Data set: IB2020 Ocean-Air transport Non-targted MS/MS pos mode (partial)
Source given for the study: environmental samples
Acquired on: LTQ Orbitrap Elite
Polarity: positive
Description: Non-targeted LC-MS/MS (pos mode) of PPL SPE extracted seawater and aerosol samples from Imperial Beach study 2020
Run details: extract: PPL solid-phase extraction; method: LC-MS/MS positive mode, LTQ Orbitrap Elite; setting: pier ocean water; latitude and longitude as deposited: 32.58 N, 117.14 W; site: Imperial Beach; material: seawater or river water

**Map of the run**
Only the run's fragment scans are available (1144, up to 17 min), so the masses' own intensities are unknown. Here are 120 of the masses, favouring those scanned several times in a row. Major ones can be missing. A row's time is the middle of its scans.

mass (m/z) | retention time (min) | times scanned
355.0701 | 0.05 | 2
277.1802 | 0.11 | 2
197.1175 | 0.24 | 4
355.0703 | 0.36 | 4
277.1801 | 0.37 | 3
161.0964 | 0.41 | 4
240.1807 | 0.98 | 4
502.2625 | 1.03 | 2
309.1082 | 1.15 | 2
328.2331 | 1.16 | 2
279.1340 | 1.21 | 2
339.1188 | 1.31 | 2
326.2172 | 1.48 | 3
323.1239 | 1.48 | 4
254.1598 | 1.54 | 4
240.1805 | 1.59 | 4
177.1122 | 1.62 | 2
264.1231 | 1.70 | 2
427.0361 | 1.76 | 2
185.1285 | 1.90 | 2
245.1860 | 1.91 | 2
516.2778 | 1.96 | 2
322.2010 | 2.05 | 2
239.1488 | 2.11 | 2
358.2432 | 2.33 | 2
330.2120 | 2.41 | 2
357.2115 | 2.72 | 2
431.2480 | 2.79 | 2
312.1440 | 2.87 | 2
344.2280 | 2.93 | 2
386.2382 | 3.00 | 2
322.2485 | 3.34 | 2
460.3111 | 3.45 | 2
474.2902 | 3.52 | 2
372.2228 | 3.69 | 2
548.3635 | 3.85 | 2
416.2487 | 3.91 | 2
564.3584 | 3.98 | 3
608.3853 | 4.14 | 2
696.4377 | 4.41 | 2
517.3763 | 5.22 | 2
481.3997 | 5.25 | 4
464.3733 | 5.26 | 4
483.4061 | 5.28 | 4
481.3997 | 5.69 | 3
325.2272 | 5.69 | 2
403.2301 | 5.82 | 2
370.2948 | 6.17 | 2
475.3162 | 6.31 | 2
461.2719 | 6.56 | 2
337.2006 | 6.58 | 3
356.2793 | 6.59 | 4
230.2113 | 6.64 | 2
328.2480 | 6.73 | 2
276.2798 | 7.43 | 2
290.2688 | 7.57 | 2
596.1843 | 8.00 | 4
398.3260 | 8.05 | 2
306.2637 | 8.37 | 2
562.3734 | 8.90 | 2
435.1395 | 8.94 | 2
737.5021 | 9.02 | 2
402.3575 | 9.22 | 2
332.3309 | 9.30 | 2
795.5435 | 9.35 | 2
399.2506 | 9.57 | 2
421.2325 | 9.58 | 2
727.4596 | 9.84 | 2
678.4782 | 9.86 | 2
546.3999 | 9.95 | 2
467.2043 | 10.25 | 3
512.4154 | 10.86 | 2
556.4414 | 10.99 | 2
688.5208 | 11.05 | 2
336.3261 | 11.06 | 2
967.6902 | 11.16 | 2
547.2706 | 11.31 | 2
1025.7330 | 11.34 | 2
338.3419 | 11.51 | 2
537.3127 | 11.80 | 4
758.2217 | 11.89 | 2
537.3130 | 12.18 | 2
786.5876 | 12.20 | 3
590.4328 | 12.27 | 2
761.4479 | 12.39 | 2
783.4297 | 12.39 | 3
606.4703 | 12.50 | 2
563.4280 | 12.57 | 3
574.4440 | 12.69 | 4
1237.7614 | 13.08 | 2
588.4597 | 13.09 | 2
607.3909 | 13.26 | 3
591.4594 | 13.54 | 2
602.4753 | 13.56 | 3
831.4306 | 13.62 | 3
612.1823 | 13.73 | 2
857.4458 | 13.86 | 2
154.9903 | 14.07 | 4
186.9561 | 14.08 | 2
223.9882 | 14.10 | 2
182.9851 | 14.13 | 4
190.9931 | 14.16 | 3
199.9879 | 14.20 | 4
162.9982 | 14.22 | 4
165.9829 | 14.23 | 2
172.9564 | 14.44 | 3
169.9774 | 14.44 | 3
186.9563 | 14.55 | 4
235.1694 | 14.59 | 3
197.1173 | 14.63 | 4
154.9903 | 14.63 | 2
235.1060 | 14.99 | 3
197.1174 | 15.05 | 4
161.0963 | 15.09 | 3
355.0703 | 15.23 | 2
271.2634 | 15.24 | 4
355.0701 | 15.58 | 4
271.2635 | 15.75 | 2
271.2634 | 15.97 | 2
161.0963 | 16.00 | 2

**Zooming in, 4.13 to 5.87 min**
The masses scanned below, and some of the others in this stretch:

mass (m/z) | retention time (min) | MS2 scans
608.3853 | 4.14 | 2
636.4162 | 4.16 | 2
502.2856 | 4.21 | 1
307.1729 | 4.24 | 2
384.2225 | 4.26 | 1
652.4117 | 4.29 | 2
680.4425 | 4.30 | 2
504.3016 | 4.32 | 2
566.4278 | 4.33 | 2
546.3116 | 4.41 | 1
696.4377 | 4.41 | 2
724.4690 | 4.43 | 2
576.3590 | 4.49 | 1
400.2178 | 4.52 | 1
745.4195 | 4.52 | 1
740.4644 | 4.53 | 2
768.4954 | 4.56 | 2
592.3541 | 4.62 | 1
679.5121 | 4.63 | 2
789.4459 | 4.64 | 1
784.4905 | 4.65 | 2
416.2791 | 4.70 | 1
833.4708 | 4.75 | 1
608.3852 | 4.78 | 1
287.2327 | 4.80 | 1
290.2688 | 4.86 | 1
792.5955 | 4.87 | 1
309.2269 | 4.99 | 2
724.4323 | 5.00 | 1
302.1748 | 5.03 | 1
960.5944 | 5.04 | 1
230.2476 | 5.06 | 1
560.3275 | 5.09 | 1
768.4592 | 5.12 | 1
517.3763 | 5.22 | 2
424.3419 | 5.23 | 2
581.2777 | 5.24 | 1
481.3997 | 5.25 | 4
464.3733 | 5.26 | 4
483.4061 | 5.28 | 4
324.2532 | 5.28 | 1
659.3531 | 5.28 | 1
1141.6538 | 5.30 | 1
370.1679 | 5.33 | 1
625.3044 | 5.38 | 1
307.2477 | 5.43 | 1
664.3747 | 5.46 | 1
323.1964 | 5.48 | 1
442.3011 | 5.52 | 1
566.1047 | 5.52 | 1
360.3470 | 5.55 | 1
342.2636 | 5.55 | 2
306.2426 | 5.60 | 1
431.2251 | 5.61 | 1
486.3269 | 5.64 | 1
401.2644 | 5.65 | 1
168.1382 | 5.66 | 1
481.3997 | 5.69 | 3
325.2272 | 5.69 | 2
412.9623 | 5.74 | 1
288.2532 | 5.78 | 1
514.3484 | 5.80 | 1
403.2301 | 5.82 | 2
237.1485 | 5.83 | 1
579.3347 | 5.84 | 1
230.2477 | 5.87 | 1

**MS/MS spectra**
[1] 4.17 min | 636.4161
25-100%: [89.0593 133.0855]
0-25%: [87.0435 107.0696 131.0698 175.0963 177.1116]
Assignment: Likely formula C28H58O14 ([M+NH4]+, ion C28H62NO14+). Confidence 0.93. Likely class: Organooxygen compounds.
Assigned peaks:
m/z 87.0435 C4H7O2+
m/z 89.0593 C4H9O2+
m/z 107.0696 C4H11O3+
m/z 131.0698 C6H11O3+
m/z 133.0855 C6H13O3+
m/z 177.1116 C8H17O4+
Structure candidates for C28H58O14 [M+NH4]+, most likely first:
CCOCCOCCOCCOCCOCCOCCOCCOCCOCCOCCOCCOCCOCCO 0.19
OCCOCCOCCOCCOCCOCCOCCCCOCCOCCOCCOCCOCCOCCO (in silico) 0.13
none of these 0.68

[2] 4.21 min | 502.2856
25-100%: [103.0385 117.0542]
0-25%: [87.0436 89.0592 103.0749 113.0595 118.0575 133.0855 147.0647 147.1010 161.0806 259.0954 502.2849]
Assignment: Likely formula C21H40O12 ([M+NH4]+, ion C21H44NO12+). Confidence 0.98. Likely class: Carboxylic acids and derivatives.
Assigned peaks:
m/z 89.0592 C4H9O2+
m/z 103.0385 C4H7O3+
m/z 103.0749 C5H11O2+
m/z 117.0542 C5H9O3+
m/z 133.0855 C6H13O3+
m/z 147.0647 C6H11O4+
m/z 161.0806 C7H13O4+
m/z 259.0954 C15H15O4+
m/z 502.2849 C21H44NO12+ precursor
Structure candidates for C21H40O12 [M+NH4]+, most likely first:
COC(=O)CCOCCOCCOCCOCCOCCOCCOCCOCC(=O)OC 0.12
CCOC(=O)COCCOCCOCCOCCOCCOCCOCCOCC(=O)OC (in silico) 0.11
COC(=O)CCOCCOCCOCCOCCOCCOCCOCCOCCC(=O)O 0.06
CCOC(=O)CCOCCOCCOCCOCCOCCOCCOCCOCC(=O)O 0.04
none of these 0.67

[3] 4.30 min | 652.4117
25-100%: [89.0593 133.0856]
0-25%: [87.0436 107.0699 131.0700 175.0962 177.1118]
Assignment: Formula C28H58O15, ion [M+NH4]+. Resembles HO-PEG14-OH (OCCOCCOCCOCCOCCOCCOCCOCCOCCOCCOCCOCCOCCOCCO) but not peak for peak; possibly an isomer.
Assigned peaks:
m/z 87.0436 C4H7O2+
m/z 89.0593 C4H9O2+
m/z 131.0700 C6H11O3+
m/z 133.0856 C6H13O3+
m/z 175.0962 C8H15O4+
m/z 177.1118 C8H17O4+

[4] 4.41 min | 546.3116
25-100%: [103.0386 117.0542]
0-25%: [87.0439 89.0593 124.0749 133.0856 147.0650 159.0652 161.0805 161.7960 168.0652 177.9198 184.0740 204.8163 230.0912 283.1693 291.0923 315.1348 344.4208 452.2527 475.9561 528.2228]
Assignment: Likely formula C23H44O13 ([M+NH4]+, ion C23H48NO13+). Confidence 0.94.
Assigned peaks:
m/z 87.0439 C4H7O2+
m/z 89.0593 C4H9O2+
m/z 103.0386 C4H7O3+
m/z 117.0542 C5H9O3+
m/z 133.0856 C6H13O3+
m/z 147.0650 C6H11O4+
m/z 159.0652 C7H11O4+
m/z 161.0805 C7H13O4+
m/z 168.0652 C8H10NO3+
Structure candidates for C23H44O13 [M+NH4]+, most likely first:
COC(=O)COCCOCCOCCOCCOCCOCCOCCOCCOCCOC(C)=O 0.10
COC(=O)CCOCCOCCOCCOCCOCCOCCOCCOCCOCC(=O)OC 0.06
none of these 0.84

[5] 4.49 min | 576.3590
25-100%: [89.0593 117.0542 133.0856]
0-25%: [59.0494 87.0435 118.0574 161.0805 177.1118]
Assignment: Likely formula C25H50O13 ([M+NH4]+, ion C25H54NO13+). Confidence 0.99. Likely class: Carboxylic acids and derivatives.
Assigned peaks:
m/z 87.0435 C4H7O2+
m/z 89.0593 C4H9O2+
m/z 117.0542 C5H9O3+
m/z 133.0856 C6H13O3+
m/z 161.0805 C7H13O4+
m/z 177.1118 C8H17O4+
Structure candidates for C25H50O13 [M+NH4]+, most likely first:
CCOCCOCCOCCOCCOCCOCCOCCOCCOCCOCCOCC(=O)OC 0.29
CCOC(=O)CCOCCOCCOCCOCCOCCOCCOCCOCCOCCOCCO 0.06
none of these 0.65

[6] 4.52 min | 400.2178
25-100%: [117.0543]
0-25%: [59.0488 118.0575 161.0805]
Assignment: Likely formula C16H30O10 ([M+NH4]+, ion C16H34NO10+). Confidence 0.97. Likely class: Carboxylic acids and derivatives.
Assigned peaks:
m/z 117.0543 C5H9O3+
m/z 161.0805 C7H13O4+
Structure candidates for C16H30O10 [M+NH4]+, most likely first:
COC(=O)COCCOCCOCCOCCOCCOCC(=O)OC 0.47
O=C(O)CCOCCOCCOCCOCCOCCOCCC(=O)O 0.04
none of these 0.49

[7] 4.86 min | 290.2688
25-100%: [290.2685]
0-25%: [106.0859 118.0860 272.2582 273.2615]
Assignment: Likely formula C16H35NO3 ([M+H]+, ion C16H36NO3+). Confidence 0.89.
Assigned peaks:
m/z 106.0859 C4H12NO2+
m/z 118.0860 C5H12NO2+
m/z 272.2582 C16H34NO2+
m/z 290.2685 C16H36NO3+ precursor

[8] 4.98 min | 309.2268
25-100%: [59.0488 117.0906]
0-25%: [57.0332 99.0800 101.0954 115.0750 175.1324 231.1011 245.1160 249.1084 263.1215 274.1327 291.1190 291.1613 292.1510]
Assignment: Likely formula C15H32O6 ([M+H]+, ion C15H33O6+). Confidence 0.97. Likely class: Organooxygen compounds.
Assigned peaks:
m/z 57.0332 C3H5O+
m/z 59.0488 C3H7O+
m/z 99.0800 C6H11O+
m/z 115.0750 C6H11O2+
m/z 117.0906 C6H13O2+
m/z 175.1324 C9H19O3+

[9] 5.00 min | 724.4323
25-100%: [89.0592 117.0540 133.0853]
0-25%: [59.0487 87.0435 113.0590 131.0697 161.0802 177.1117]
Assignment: Likely formula C31H62O17 ([M+NH4]+, ion C31H66NO17+). Confidence 0.96. Likely class: Carboxylic acids and derivatives.
Assigned peaks:
m/z 59.0487 C3H7O+
m/z 87.0435 C4H7O2+
m/z 89.0592 C4H9O2+
m/z 117.0540 C5H9O3+
m/z 133.0853 C6H13O3+
m/z 161.0802 C7H13O4+
m/z 177.1117 C8H17O4+
Structure candidates for C31H62O17 [M+NH4]+, most likely first:
COC(=O)COCCOCCOCCOCCOCCOCCOCCOCCOCCOCCOCCOCCOCCOCCO 0.44
O=C(O)CCOCCOCCOCCOCCOCCOCCOCCOCCOCCOCCOCCOCCOCCOCCO 0.09
none of these 0.47

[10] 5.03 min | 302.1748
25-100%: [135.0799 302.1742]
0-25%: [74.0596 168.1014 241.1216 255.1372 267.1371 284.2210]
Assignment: Ion formula C18H24NO3+; adduct and structure open. Confidence 1.00. Likely class: Benzene and substituted derivatives.
Assigned peaks:
m/z 74.0596 C3H8NO+
m/z 135.0799 C9H11O+
m/z 267.1371 C18H19O2+
m/z 302.1742 C18H24NO3+ precursor

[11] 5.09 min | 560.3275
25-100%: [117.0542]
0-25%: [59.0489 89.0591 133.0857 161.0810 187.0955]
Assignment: Likely formula C24H46O13 ([M+NH4]+, ion C24H50NO13+). Confidence 0.96.
Assigned peaks:
m/z 59.0489 C3H7O+
m/z 89.0591 C4H9O2+
m/z 117.0542 C5H9O3+
m/z 133.0857 C6H13O3+
m/z 161.0810 C7H13O4+
Structure candidates for C24H46O13 [M+NH4]+, most likely first:
CCOC(=O)CCOCCOCCOCCOCCOCCOCCOCCOCCOCC(=O)OC 0.39
COC(=O)CCOCCOCCOCCOCCOCCOCCOCCOCCOCCC(=O)OC 0.05
none of these 0.56

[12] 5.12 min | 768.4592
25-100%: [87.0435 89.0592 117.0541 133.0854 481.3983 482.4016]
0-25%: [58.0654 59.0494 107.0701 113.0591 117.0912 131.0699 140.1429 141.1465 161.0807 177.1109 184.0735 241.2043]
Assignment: Likely formula C33H66O18 ([M+NH4]+, ion C33H70NO18+). Confidence 0.85.
Assigned peaks:
m/z 87.0435 C4H7O2+
m/z 89.0592 C4H9O2+
m/z 107.0701 C4H11O3+
m/z 113.0591 C6H9O2+
m/z 117.0541 C5H9O3+
m/z 117.0912 C6H13O2+
m/z 131.0699 C6H11O3+
m/z 133.0854 C6H13O3+
m/z 161.0807 C7H13O4+
m/z 177.1109 C8H17O4+
Structure candidates for C33H66O18 [M+NH4]+, most likely first:
COC(=O)COCCOCCOCCOCCOCCOCCOCCOCCOCCOCCOCCOCCOCCOCCOCCO 0.51
O=C(O)CCOCCOCCOCCOCCOCCOCCOCCOCCOCCOCCOCCOCCOCCOCCOCCO 0.09
none of these 0.40

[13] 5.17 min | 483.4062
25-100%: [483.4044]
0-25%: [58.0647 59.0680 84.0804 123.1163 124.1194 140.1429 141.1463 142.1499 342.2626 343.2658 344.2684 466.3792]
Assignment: Tentative composition C28H53N2O4+. The selected precursor is its M+2 isotope peak.

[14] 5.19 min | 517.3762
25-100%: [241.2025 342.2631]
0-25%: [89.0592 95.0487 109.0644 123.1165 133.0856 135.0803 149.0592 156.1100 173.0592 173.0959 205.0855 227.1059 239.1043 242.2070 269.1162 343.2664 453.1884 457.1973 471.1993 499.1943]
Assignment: By mass alone: 135.0803 C9H11O+, 133.0856 C6H13O3+, 123.1165 C9H15+, 109.0644 C7H9O+, 95.0487 C6H7O+, 89.0592 C4H9O2+. No formula scored well. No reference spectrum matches.

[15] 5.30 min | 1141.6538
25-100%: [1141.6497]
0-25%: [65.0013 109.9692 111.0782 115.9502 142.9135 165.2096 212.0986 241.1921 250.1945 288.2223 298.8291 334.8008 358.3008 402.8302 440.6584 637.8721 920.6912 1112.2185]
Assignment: Tentative composition C52H101O26+. This ion alone may not settle the call.

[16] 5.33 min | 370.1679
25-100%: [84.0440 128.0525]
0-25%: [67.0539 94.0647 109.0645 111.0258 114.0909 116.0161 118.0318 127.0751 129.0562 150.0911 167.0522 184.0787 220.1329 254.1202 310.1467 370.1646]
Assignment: Likely formula C18H27NO5S ([M+H]+, ion C18H28NO5S+). Confidence 0.84.
Assigned peaks:
m/z 67.0539 C5H7+
m/z 84.0440 C4H6NO+
m/z 94.0647 C6H8N+
m/z 109.0645 C7H9O+
m/z 114.0909 C6H12NO+
m/z 116.0161 C4H6NOS+
m/z 118.0318 C4H8NOS+
m/z 127.0751 C7H11O2+
m/z 128.0525 C6H10NS+
m/z 150.0911 C9H12NO+
m/z 167.0522 C9H11OS+
m/z 184.0787 C9H14NOS+
m/z 220.1329 C13H18NO2+
m/z 254.1202 C13H20NO2S+
m/z 310.1467 C16H24NO3S+
m/z 370.1646 C18H28NO5S+ precursor

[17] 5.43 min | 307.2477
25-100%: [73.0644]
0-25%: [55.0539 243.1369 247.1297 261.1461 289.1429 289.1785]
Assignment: Candidate ion formulas, none certain: C16H35O5+ 0.66. Top candidate: [M+H]+ of C16H34O5. Under C16H35O5+: assigned ions: 73.0644 C4H9O+, 55.0539 C4H7+. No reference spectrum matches.

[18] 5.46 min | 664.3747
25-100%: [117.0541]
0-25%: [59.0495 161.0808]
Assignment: Tentative composition C28H58NO16+. Confidence 0.54. Likely class: Carboxylic acids and derivatives.
Assigned peaks:
m/z 59.0495 C3H7O+
m/z 117.0541 C5H9O3+
m/z 161.0808 C7H13O4+
Structure candidates for C28H54O16 [M+NH4]+, most likely first:
O=C(O)CCOCCOCCOCCOCCOCCOCCOCCOCCOCCOCCOCCOCCC(=O)O 0.11
COC(=O)COCCOCCOCCOCCOCCOCCOCCOCCOCCOCCOCCOCC(=O)OC 0.03
none of these 0.86

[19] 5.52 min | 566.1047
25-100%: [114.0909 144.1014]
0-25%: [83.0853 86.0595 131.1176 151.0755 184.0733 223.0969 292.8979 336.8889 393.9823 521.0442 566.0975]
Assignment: By mass alone: 144.1014 C7H14NO2+, 114.0909 C6H12NO+, 86.0595 C4H8NO+, 83.0853 C6H11+. No formula scored well. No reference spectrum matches.

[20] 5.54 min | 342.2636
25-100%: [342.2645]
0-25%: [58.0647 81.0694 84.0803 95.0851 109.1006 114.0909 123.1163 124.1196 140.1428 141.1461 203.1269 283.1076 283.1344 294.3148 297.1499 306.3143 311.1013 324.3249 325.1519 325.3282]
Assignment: Tentative composition C19H36NO4+. Confidence 0.86.
Assigned peaks:
m/z 58.0647 C3H8N+
m/z 81.0694 C6H9+
m/z 84.0803 C5H10N+
m/z 95.0851 C7H11+
m/z 114.0909 C6H12NO+
m/z 123.1163 C9H15+
m/z 140.1428 C9H18N+
m/z 203.1269 C10H19O4+
m/z 342.2645 C19H36NO4+ precursor

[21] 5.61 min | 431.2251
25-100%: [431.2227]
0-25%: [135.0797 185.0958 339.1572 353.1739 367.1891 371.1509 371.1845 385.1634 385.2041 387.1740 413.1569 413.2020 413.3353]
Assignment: Tentative composition C19H36NaO9+. This ion alone may not settle the call.

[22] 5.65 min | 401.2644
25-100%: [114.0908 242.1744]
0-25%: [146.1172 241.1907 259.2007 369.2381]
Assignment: Tentatively COC(=O)CCCCCNC(=O)CCCCC(=O)NCCCCCC(=O)OC or a related isomer (C20H36N2O6, [M+H]+). Confidence 0.52. Likely class: Fatty Acyls.
Assigned peaks:
m/z 114.0908 C6H12NO+
m/z 146.1172 C7H16NO2+
m/z 241.1907 C13H25N2O2+
m/z 242.1744 C13H24NO3+
m/z 259.2007 C13H27N2O3+

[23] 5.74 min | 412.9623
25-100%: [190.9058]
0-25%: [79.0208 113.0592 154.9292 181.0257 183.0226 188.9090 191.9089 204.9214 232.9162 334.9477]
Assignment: Reads as inorganic or metal-containing ion. Confidence 0.80.

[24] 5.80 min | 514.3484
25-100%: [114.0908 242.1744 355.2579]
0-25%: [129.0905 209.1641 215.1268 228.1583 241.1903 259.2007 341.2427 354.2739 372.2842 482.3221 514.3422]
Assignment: [M+H]+ of C26H47N3O7, probably COC(=O)CCCCCNC(=O)CCCCCNC(=O)CCCCCNC(=O)CCCCC(=O)OC. Confidence 0.74. Likely class: Fatty Acyls.
Assigned peaks:
m/z 114.0908 C6H12NO+
m/z 129.0905 C7H13O2+
m/z 209.1641 C12H21N2O+
m/z 215.1268 C11H19O4+
m/z 228.1583 C12H22NO3+
m/z 241.1903 C13H25N2O2+
m/z 242.1744 C13H24NO3+
m/z 259.2007 C13H27N2O3+
m/z 341.2427 C18H33N2O4+
m/z 354.2739 C19H36N3O3+
m/z 355.2579 C19H35N2O4+
m/z 372.2842 C19H38N3O4+
m/z 514.3422 C26H48N3O7+ precursor
Structure candidates for C26H47N3O7 [M+H]+, most likely first:
COC(=O)CCCCCNC(=O)CCCCCNC(=O)CCCCCNC(=O)CCCCC(=O)OC 0.74
none of these 0.26

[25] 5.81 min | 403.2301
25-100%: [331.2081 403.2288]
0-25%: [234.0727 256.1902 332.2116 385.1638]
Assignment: Tentative composition C18H36NaO8+. Confidence 0.71.
Assigned peaks:
m/z 331.2081 C15H32NaO6+
m/z 403.2288 C18H36NaO8+ precursor

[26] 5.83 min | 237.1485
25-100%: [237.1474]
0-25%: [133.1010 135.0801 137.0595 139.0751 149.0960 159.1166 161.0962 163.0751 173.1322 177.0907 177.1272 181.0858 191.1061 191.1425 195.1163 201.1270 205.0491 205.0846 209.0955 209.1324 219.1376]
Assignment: Likely formula C14H20O3 ([M+H]+, ion C14H21O3+). Confidence 0.87.
Assigned peaks:
m/z 133.1010 C10H13+
m/z 135.0801 C9H11O+
m/z 137.0595 C8H9O2+
m/z 139.0751 C8H11O2+
m/z 149.0960 C10H13O+
m/z 159.1166 C12H15+
m/z 161.0962 C11H13O+
m/z 163.0751 C10H11O2+
m/z 173.1322 C13H17+
m/z 177.0907 C11H13O2+
m/z 177.1272 C12H17O+
m/z 181.0858 C10H13O3+
m/z 191.1061 C12H15O2+
m/z 191.1425 C13H19O+
m/z 201.1270 C14H17O+
m/z 219.1376 C14H19O2+
m/z 237.1474 C14H21O3+ precursor

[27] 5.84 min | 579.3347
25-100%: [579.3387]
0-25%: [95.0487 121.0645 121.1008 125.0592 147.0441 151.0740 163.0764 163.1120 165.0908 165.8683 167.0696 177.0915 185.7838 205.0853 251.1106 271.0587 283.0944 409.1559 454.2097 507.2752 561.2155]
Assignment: By mass alone: 167.0696 C9H11O3+, 165.0908 C10H13O2+, 125.0592 C7H9O2+, 121.1008 C9H13+, 121.0645 C8H9O+, 95.0487 C6H7O+. No formula scored well. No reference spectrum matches.

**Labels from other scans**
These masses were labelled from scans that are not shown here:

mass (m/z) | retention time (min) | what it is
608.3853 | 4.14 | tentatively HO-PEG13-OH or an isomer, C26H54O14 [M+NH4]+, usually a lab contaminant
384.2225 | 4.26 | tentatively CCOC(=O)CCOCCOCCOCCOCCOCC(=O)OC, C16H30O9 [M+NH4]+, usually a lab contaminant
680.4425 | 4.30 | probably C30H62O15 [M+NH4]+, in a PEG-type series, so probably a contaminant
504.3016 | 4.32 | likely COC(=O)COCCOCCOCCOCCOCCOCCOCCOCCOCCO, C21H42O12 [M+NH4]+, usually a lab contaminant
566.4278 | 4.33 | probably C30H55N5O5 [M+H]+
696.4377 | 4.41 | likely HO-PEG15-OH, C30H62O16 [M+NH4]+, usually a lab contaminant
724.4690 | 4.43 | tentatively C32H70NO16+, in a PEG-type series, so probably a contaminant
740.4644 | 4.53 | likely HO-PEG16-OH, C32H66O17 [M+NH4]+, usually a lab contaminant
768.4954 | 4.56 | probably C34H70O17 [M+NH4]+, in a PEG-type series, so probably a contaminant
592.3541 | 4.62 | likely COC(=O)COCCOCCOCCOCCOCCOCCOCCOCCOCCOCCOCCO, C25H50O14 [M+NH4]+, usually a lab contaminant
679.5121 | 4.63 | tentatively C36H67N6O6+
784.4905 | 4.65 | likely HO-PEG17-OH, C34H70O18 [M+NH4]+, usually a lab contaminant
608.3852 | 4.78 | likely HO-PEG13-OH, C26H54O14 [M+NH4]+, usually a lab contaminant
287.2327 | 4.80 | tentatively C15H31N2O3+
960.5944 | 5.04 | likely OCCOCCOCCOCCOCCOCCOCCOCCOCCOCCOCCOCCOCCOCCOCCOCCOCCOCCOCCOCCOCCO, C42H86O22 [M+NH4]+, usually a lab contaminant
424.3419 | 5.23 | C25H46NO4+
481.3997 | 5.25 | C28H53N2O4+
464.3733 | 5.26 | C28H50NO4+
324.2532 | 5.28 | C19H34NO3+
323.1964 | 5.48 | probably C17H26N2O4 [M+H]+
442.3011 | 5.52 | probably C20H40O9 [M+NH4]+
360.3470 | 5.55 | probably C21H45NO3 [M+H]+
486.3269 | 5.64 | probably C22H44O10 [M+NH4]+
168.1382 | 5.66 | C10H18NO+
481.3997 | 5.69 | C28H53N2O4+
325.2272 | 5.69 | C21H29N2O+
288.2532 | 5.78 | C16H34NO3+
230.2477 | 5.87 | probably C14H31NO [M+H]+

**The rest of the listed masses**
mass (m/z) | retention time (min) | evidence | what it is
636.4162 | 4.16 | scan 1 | probably C28H58O14 [M+NH4]+, in a PEG-type series, so probably a contaminant
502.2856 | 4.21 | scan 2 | probably C21H40O12 [M+NH4]+
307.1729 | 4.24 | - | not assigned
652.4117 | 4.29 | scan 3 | tentatively HO-PEG14-OH or an isomer, C28H58O15 [M+NH4]+, usually a lab contaminant
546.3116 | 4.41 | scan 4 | probably C23H44O13 [M+NH4]+
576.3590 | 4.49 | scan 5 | probably C25H50O13 [M+NH4]+
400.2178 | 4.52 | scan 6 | probably C16H30O10 [M+NH4]+
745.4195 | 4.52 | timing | probably [M+Na]+ of the molecule that gives 740.4644 (likely HO-PEG16-OH), usually a lab contaminant
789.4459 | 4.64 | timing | probably [M+Na]+ of the molecule that gives 784.4905 (likely HO-PEG17-OH), usually a lab contaminant
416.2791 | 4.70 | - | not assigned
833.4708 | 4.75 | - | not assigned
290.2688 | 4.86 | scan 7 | probably C16H35NO3 [M+H]+
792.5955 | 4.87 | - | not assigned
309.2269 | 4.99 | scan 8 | probably C15H32O6 [M+H]+
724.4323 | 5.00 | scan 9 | probably C31H62O17 [M+NH4]+, in a PEG-type series, so probably a contaminant
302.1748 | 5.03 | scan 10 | C18H24NO3+
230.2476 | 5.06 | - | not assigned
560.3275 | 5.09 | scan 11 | probably C24H46O13 [M+NH4]+
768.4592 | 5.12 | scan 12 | probably C33H66O18 [M+NH4]+, in a PEG-type series, so probably a contaminant
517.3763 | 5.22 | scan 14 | not assigned
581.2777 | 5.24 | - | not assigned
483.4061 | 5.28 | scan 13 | perhaps an isotope peak of C28H53N2O4+
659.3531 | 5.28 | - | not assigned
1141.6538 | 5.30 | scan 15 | tentatively C52H101O26+
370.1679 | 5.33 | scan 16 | probably C18H27NO5S [M+H]+
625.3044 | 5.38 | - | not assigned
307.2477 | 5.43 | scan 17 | not assigned
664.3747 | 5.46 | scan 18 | tentatively C28H58NO16+
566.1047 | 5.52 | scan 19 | not assigned
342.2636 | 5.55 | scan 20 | tentatively C19H36NO4+
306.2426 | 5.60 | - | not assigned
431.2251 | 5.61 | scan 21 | tentatively C19H36NaO9+
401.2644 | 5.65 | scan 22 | tentatively COC(=O)CCCCCNC(=O)CCCCC(=O)NCCCCCC(=O)OC or an isomer, C20H36N2O6 [M+H]+, usually a lab contaminant
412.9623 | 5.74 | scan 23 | probably an inorganic or metal-containing ion
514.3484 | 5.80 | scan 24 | likely COC(=O)CCCCCNC(=O)CCCCCNC(=O)CCCCCNC(=O)CCCCC(=O)OC, C26H47N3O7 [M+H]+, usually a lab contaminant
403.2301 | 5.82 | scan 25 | tentatively C18H36NaO8+
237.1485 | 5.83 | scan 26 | probably C14H20O3 [M+H]+
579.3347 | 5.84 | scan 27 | not assigned

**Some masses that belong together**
- At 4.53 min, 2 masses probably come from one molecule, likely HO-PEG16-OH (C32H66O17), usually a lab contaminant: 740.4644 [M+NH4]+ and 745.4195 [M+Na]+.
- At 4.65 min, 2 masses probably come from one molecule, likely HO-PEG17-OH (C34H70O18), usually a lab contaminant: 784.4905 [M+NH4]+ and 789.4459 [M+Na]+.